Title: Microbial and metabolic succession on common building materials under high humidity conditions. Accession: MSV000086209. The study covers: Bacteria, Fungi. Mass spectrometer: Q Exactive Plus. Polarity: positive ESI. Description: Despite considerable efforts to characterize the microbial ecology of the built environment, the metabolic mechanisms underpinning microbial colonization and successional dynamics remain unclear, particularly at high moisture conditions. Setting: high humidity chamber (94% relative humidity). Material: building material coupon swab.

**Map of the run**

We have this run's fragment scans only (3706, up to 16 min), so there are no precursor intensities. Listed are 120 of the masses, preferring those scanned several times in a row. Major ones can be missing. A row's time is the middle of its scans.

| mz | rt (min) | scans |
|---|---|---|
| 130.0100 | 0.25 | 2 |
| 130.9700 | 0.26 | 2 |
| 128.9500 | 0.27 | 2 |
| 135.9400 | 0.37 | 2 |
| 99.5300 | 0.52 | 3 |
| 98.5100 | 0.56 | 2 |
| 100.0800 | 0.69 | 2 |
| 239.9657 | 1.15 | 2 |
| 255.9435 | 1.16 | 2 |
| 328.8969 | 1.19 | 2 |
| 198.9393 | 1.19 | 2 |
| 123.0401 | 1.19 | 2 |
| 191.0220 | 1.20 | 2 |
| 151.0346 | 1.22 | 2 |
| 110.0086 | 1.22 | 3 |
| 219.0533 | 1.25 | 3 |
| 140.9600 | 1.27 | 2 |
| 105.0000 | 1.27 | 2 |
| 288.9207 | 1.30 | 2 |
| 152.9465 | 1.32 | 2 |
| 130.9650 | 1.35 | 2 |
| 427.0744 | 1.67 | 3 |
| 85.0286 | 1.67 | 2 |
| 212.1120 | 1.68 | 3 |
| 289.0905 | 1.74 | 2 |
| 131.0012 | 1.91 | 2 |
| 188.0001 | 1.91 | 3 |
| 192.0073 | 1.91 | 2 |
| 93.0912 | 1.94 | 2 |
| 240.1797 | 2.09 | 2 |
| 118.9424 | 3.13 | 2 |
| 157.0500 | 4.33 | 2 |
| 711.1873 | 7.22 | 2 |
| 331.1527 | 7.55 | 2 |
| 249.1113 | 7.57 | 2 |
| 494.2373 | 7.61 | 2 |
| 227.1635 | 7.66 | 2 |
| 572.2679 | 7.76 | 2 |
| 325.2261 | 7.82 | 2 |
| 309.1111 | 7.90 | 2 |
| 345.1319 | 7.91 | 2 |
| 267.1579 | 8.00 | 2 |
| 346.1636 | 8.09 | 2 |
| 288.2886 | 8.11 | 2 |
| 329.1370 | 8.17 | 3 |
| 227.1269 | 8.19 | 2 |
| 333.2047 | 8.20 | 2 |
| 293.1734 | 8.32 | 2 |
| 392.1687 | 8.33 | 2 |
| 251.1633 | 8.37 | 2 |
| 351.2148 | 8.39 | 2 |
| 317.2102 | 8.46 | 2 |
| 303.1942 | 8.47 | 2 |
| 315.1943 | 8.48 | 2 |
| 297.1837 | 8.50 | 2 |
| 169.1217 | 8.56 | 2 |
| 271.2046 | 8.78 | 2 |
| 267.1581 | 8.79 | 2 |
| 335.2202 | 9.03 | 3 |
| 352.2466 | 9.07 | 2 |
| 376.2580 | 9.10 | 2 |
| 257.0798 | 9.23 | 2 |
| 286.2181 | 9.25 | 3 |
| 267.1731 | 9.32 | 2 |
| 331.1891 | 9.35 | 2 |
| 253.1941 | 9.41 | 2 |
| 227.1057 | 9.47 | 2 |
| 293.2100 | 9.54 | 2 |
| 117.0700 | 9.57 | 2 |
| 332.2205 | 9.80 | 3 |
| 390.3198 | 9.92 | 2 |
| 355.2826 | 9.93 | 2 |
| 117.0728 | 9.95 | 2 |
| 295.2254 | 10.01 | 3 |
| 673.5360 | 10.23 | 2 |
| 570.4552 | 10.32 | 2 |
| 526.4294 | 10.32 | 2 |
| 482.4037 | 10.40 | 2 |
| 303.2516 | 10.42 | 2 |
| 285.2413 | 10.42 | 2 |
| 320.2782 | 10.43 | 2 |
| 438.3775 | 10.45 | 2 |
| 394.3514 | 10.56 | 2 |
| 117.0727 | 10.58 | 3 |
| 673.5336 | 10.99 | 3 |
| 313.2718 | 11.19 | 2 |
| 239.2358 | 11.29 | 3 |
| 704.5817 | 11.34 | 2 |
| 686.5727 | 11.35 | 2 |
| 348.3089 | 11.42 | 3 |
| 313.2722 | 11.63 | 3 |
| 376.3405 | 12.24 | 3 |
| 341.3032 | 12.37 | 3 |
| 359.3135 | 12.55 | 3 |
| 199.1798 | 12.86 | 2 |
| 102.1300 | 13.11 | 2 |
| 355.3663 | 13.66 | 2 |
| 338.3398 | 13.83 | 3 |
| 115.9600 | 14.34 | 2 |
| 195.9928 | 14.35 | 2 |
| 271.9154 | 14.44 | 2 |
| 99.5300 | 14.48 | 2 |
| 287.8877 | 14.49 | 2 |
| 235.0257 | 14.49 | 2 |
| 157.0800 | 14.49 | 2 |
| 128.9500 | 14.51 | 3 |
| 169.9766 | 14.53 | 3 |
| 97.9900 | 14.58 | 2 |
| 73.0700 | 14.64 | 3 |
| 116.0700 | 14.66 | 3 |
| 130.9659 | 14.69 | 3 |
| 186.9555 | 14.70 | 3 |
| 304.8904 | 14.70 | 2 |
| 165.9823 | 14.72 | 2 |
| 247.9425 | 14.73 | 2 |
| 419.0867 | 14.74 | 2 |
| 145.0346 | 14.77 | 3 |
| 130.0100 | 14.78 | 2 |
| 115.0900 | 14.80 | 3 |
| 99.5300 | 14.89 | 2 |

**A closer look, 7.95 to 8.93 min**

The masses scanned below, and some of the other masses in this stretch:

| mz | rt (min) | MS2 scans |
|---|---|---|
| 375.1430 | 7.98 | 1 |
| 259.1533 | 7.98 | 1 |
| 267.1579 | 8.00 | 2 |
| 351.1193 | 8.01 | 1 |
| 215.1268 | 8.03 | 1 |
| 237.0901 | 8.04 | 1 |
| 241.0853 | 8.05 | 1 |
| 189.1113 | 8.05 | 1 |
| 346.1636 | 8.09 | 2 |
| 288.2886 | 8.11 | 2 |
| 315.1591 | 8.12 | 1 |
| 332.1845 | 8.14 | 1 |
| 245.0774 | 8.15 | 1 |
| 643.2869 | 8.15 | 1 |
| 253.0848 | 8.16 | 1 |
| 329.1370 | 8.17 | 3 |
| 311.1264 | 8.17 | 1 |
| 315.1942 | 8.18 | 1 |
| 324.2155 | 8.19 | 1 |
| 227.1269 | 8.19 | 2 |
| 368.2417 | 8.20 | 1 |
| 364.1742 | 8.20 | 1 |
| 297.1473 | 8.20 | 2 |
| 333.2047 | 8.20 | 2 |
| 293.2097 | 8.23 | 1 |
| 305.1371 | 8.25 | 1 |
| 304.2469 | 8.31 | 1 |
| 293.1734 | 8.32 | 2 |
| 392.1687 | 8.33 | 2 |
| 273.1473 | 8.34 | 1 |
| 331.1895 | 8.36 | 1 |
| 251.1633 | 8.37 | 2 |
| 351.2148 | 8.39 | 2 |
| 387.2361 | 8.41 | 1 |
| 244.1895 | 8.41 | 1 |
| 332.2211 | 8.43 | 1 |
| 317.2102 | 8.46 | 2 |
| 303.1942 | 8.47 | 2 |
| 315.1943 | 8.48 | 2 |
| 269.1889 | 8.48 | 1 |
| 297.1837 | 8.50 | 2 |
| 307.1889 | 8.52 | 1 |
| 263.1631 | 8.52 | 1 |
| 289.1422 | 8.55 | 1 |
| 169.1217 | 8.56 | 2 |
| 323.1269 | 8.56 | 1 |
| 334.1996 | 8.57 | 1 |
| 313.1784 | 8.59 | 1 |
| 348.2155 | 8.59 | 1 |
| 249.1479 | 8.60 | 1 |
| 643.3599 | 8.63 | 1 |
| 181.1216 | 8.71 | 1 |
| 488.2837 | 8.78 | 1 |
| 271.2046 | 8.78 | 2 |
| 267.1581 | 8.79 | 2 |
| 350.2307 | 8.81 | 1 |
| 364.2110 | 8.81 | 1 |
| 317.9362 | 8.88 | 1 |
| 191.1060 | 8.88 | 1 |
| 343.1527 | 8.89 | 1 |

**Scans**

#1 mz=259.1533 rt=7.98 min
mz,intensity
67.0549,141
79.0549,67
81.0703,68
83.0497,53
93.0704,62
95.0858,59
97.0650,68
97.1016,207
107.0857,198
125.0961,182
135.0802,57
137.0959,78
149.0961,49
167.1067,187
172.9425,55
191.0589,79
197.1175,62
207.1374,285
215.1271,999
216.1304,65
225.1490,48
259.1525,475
Ion formula C13H23O5+; adduct and structure open.
Possible structures (probability):
  bis(2-hydroxyethyl) nonanedioate, O=C(CCCCCCCC(=O)OCCO)OCCO as [M+H-H2O]+ (0.24)
  1,4,7-trioxacyclohexadecane-8,16-dione, O=C1CCCCCCCC(=O)OCCOCCO1 as [M+H]+ (0.16)
  9-[2-(2-hydroxyethoxy)ethoxy]-9-oxononanoic acid, O=C(O)CCCCCCCC(=O)OCCOCCO as [M+H-H2O]+ (0.07)
  other (0.53)

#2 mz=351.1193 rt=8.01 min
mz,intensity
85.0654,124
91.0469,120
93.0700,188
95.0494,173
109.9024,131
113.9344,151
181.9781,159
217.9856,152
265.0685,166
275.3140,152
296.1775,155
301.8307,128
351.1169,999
Ion formula C19H20NaO5+; adduct and structure open. This ion alone may not settle the call.

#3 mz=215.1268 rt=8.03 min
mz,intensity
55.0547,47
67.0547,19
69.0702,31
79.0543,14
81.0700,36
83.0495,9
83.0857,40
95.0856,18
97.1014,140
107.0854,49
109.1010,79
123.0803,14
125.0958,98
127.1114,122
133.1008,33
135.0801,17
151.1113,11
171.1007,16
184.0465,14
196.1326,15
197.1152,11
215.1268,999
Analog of Azelaic acid (O=C(O)CCCCCCCC(=O)O); mass difference +26.0157, +C2H2. Formula C11H18O4, [M+H]+. Treat the relationship as a lead only.

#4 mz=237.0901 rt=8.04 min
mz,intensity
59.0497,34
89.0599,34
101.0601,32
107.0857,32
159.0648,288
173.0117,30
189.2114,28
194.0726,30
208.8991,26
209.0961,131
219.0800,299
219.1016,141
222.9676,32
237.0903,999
Ion formula probably C16H13O2+.

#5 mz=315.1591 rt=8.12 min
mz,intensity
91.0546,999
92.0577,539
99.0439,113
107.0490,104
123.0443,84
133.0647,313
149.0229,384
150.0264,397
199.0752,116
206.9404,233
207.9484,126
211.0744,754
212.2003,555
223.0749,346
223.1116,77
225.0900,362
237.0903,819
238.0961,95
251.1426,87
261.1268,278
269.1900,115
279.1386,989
Fragments: 279.1386 C19H19O2+, 237.0903 C16H13O2+, 225.0900 C15H13O2+, 211.0744 C14H11O2+, 149.0229 C8H5O3+, 91.0546 C7H7+. [M+H]+ of C19H22O4; a weak lead is Oc1ccc2cc1Oc1ccc(cc1)CCC(O)CC(O)CC2 or something close to it.
Possible structures for C19H22O4 [M+H]+ (probability):
  Oc1ccc2cc1Oc1ccc(cc1)CCC(O)CC(O)CC2 (0.22)
  Oc1ccc2cc1Oc1ccc(cc1)C(O)CC(O)CCCC2 (0.05)
  other (0.73)

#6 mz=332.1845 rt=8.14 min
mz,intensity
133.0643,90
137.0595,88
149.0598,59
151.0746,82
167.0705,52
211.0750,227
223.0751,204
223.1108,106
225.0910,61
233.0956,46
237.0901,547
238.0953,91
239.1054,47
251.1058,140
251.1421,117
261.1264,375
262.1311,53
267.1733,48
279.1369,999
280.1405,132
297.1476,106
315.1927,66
Appears at about the same time as scan 5, and together they fit one molecule, C19H22O4, as [M+H]+ there and [M+NH4]+ here. So this ion is probably C19H26NO4+.

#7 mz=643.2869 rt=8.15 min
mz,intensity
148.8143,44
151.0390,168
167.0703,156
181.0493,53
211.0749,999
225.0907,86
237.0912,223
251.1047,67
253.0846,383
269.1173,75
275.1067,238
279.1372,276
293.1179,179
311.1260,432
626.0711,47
Formula candidates: C30H47N2O11S+ 0.08.

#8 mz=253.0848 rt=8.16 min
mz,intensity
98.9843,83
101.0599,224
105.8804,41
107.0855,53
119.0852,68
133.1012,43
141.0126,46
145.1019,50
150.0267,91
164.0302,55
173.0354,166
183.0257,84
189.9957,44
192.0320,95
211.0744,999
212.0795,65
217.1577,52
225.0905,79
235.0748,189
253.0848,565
Assigned product ions: 235.0748 C16H11O2+, 211.0744 C14H11O2+. Ion formula C16H13O3+; adduct and structure open.
Possible structures for C16H12O3 [M+H]+ (probability):
  CC(=O)c1c(-c2ccc(O)cc2)oc2ccccc12 (0.13)
  1-(2-oxopropyl)xanthen-9-one, CC(=O)Cc1cccc2oc3ccccc3c(=O)c12 (0.05)
  (2-phenyl-1-benzofuran-4-yl) acetate, CC(=O)Oc1cccc2oc(-c3ccccc3)cc12 (0.03)
  other (0.79)

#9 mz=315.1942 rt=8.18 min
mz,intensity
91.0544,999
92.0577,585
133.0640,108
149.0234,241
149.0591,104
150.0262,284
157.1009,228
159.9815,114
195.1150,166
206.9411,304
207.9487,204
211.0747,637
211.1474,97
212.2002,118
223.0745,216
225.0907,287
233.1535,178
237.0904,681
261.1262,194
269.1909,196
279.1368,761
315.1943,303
Ion formula C20H27O3+; adduct and structure open. Much of the strong signal is not assigned to this ion.

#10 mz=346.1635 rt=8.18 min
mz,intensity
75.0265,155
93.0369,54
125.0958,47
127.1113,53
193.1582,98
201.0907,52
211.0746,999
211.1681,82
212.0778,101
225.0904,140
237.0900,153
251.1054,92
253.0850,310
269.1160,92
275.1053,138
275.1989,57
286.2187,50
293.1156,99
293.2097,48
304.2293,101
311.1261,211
Ion C19H24NO5+, likely [M+NH4]+ of C19H20O5; structure open.
Possible structures for C19H20O5 [M+NH4]+ (probability):
  O=C1CCc2ccc(O)c(c2)-c2cc(ccc2O)CC(O)C(O)C1 (0.19)
  Casuarinondiol, O=C1CCC(O)Cc2ccc(O)c(c2)-c2cc(ccc2O)CC1O (0.08)
  other (0.73)

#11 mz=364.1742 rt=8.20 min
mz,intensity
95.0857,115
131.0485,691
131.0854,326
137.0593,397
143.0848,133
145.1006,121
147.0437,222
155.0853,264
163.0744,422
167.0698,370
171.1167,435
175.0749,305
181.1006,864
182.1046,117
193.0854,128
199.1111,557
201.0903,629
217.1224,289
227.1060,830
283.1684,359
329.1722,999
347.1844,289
Fragment formulas: 227.1060 C15H15O2+, 181.1006 C14H13+, 131.0485 C9H7O+. Ion formula C19H26NO6+; adduct and structure open.

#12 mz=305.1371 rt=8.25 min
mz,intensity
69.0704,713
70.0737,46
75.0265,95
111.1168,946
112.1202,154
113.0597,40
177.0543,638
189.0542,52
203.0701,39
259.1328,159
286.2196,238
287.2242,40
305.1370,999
Peaks explained: 259.1328 C16H19O3+, 177.0543 C10H9O3+, 111.1168 C8H15+, 69.0704 C5H9+. Ion C17H21O5+, likely [M+H]+ of C17H20O5; structure open.
Possible structures for C17H20O5 [M+H]+ (probability):
  CC1(C(=O)O)CCCC2(C)c3ccc(O)c(O)c3C(=O)CC12 (in silico) (0.13)
  other (0.87)

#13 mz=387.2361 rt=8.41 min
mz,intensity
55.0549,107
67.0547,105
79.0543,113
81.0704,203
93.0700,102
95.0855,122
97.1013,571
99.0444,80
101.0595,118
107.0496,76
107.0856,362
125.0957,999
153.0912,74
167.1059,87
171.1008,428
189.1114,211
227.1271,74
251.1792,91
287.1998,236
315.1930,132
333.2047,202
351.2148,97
Peaks explained: 171.1008 C9H15O3+, 125.0957 C8H13O+, 97.1013 C7H13+. Ion formula C20H35O7+; adduct and structure open.

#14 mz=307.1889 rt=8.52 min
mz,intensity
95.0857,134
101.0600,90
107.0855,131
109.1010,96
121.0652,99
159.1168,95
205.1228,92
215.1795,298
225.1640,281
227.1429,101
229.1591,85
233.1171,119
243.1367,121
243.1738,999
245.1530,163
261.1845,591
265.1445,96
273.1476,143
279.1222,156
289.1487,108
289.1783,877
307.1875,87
Ion formula C18H27O4+; adduct and structure open.

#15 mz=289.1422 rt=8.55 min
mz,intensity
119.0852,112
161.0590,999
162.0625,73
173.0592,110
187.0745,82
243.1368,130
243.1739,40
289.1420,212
Assigned ions: 243.1368 C16H19O2+, 161.0590 C10H9O2+, 119.0852 C9H11+. Ion formula C17H21O4+; adduct and structure open.

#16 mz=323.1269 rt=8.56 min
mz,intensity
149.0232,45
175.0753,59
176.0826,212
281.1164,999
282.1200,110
Fragment formulas: 281.1164 C18H17O3+, 175.0753 C11H11O2+, 149.0232 C8H5O3+. Ion formula C20H19O4+; adduct and structure open.
Possible structures for C20H20O5 [M+H-H2O]+ (probability):
  COc1cc2cc(c1OC)Oc1ccc(cc1)CCC(=O)OCC=C2 (in silico) (0.05)
  COc1cc2cc(c1O)Oc1ccc(cc1)CCC(O)=CC(=O)CC2 (0.04)
  COc1c(O)cc2cc1Oc1ccc(cc1)CCC(=O)CC(O)C=C2 (in silico) (0.03)
  other (0.88)

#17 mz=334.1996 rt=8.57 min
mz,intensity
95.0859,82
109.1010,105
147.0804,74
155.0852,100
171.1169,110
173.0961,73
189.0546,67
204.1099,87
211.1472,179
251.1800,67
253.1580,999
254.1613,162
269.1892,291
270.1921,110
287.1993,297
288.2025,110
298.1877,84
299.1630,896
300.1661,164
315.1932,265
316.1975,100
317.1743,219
Fragment formulas: 317.1743 C19H25O4+, 299.1630 C19H23O3+, 253.1580 C18H21O+, 211.1472 C16H19+. Ion C19H28NO4+, likely [M+NH4]+ of C19H24O4; structure open.
Possible structures for C19H24O4 [M+NH4]+ (probability):
  CC(=O)c1ccc2c(c1)C(O)CC1C(C)(C(=O)O)CCCC21C (0.35)
  other (0.65)

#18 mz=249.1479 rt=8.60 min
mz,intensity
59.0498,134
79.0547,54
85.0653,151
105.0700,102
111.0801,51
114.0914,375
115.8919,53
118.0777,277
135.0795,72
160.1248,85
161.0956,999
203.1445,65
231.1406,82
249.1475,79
Peaks explained: 161.0956 C11H13O+, 135.0795 C9H11O+, 105.0700 C8H9+, 85.0653 C5H9O+, 79.0547 C6H7+, 59.0498 C3H7O+. Ion C15H21O3+, likely [M+H]+ of C15H20O3; structure open.

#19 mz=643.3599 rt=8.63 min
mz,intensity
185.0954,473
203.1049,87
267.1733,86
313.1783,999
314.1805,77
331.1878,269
Ion formula C40H51O7+; adduct and structure open. This ion alone may not settle the call.

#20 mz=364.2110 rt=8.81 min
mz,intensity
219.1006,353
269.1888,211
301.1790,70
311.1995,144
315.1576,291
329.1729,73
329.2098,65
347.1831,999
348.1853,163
Fragment formulas: 347.1831 C20H27O5+, 315.1576 C19H23O4+, 269.1888 C19H25O+, 219.1006 C13H15O3+. Ion C20H30NO5+, likely [M+NH4]+ of C20H26O5; structure open. Likely class: Prenol lipids.
Possible structures for C20H26O5 [M+NH4]+ (probability):
  COC(=O)C1(C)CCCC2(C)c3cc(OC)c(C(=O)O)cc3CCC12 (0.07)
  COC(=O)c1cc(O)cc2c1CCC1C(C)(C(=O)OC)CCCC21C (0.06)
  other (0.87)

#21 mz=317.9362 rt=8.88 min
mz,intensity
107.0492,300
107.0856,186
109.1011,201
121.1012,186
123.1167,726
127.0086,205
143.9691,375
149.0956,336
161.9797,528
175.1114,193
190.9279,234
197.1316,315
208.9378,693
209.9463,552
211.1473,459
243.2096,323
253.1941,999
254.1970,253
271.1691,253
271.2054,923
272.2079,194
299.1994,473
Fragments with one fitting formula: 109.1011 C8H13+, 107.0856 C8H11+, 107.0492 C7H7O+.

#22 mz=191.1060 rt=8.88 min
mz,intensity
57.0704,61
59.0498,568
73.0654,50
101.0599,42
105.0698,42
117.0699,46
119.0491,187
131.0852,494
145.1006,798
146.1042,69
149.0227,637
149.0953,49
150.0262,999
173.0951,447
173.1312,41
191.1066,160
Ion formula C12H15O2+; adduct and structure open.

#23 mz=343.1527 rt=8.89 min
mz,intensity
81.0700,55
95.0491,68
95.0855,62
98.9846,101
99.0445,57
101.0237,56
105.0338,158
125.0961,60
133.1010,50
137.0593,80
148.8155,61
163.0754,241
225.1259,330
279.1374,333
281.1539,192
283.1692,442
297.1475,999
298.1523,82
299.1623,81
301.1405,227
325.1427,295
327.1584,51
Ion formula C20H23O5+; adduct and structure open.

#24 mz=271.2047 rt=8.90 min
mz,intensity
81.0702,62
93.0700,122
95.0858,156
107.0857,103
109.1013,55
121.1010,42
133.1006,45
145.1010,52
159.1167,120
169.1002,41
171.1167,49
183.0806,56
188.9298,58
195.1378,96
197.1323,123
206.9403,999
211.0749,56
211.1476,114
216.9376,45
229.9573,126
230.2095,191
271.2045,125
Ion formula C19H27O+; adduct and structure open. Much of the strong signal is not assigned to this ion.

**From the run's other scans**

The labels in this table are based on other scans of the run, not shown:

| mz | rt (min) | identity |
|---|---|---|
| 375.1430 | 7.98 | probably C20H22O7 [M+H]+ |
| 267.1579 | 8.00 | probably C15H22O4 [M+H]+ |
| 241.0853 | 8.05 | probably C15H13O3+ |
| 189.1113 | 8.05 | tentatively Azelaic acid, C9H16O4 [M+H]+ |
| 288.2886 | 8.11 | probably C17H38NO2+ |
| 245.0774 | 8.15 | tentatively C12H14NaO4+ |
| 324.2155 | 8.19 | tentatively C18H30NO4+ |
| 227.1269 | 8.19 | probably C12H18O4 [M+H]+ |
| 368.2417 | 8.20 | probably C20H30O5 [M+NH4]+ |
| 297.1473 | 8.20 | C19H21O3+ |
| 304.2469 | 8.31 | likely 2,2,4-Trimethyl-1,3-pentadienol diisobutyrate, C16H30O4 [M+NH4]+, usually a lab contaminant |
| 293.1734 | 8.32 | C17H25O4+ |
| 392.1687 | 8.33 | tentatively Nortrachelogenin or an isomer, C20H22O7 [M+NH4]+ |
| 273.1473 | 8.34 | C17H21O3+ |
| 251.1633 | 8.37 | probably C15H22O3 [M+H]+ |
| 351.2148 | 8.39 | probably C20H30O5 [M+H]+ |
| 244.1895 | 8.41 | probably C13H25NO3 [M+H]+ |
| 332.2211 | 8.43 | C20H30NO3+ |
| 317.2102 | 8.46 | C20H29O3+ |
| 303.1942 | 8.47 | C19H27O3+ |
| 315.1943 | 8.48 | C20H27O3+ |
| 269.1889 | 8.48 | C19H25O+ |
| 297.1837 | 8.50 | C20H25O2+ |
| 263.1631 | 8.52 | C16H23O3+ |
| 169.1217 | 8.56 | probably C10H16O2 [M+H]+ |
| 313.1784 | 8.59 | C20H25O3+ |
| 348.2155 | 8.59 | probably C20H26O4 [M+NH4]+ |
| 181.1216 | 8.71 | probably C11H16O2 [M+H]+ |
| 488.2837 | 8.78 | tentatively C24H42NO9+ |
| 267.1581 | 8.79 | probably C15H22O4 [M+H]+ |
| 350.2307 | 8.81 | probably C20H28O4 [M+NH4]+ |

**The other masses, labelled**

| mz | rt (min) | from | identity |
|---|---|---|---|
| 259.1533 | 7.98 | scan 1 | C13H23O5+ |
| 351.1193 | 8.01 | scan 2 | probably C19H20NaO5+ |
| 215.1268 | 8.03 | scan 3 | probably C11H18O4 [M+H]+ |
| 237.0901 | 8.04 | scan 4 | tentatively C16H13O2+ |
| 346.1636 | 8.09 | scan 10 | probably C19H20O5 [M+NH4]+ |
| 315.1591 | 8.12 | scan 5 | tentatively Oc1ccc2cc1Oc1ccc(cc1)CCC(O)CC(O)CC2 or an isomer, C19H22O4 [M+H]+ |
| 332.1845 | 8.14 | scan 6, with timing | probably [M+NH4]+ of the molecule that gives 315.1591 (tentatively Oc1ccc2cc1Oc1ccc(cc1)CCC(O)CC(O)CC2 or an isomer) |
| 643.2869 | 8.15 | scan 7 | unknown |
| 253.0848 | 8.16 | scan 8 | C16H13O3+ |
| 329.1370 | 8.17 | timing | probably [M+H]+ of the molecule that gives 346.1636 (C19H20O5) |
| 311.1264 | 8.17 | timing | probably [M+H-H2O]+ of the molecule that gives 346.1636 (C19H20O5) |
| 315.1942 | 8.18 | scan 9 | probably C20H27O3+ (the spectrum may be mixed) |
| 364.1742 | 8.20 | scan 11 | C19H26NO6+ |
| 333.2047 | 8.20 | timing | probably [M+H-H2O]+ of the molecule that gives 368.2417 (C20H30O5) |
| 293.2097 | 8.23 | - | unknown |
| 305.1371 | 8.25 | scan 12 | probably C17H20O5 [M+H]+ |
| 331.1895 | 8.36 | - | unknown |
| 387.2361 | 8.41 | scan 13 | C20H35O7+ |
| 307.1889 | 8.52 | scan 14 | C18H27O4+ |
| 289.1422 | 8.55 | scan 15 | C17H21O4+ |
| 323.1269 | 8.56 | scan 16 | C20H19O4+ |
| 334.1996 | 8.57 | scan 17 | probably C19H24O4 [M+NH4]+ |
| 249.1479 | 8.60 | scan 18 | probably C15H20O3 [M+H]+ |
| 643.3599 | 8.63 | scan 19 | probably C40H51O7+ |
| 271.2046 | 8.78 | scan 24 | probably C19H27O+ (the spectrum may be mixed) |
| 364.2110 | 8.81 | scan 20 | probably C20H26O5 [M+NH4]+ |
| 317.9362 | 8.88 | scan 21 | unknown |
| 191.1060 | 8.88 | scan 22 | C12H15O2+ |
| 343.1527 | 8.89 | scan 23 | C20H23O5+ |

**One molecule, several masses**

- At 8.09 min, 3 masses probably come from one molecule, C19H20O5: 346.1636 [M+NH4]+, 329.1370 [M+H]+ and 311.1264 [M+H-H2O]+.
- At 8.12 min, 2 masses probably come from one molecule, tentatively Oc1ccc2cc1Oc1ccc(cc1)CCC(O)CC(O)CC2 or an isomer (C19H22O4): 315.1591 [M+H]+ and 332.1845 [M+NH4]+.
- At 8.20 min, 2 masses probably come from one molecule, C20H30O5: 368.2417 [M+NH4]+ and 333.2047 [M+H-H2O]+.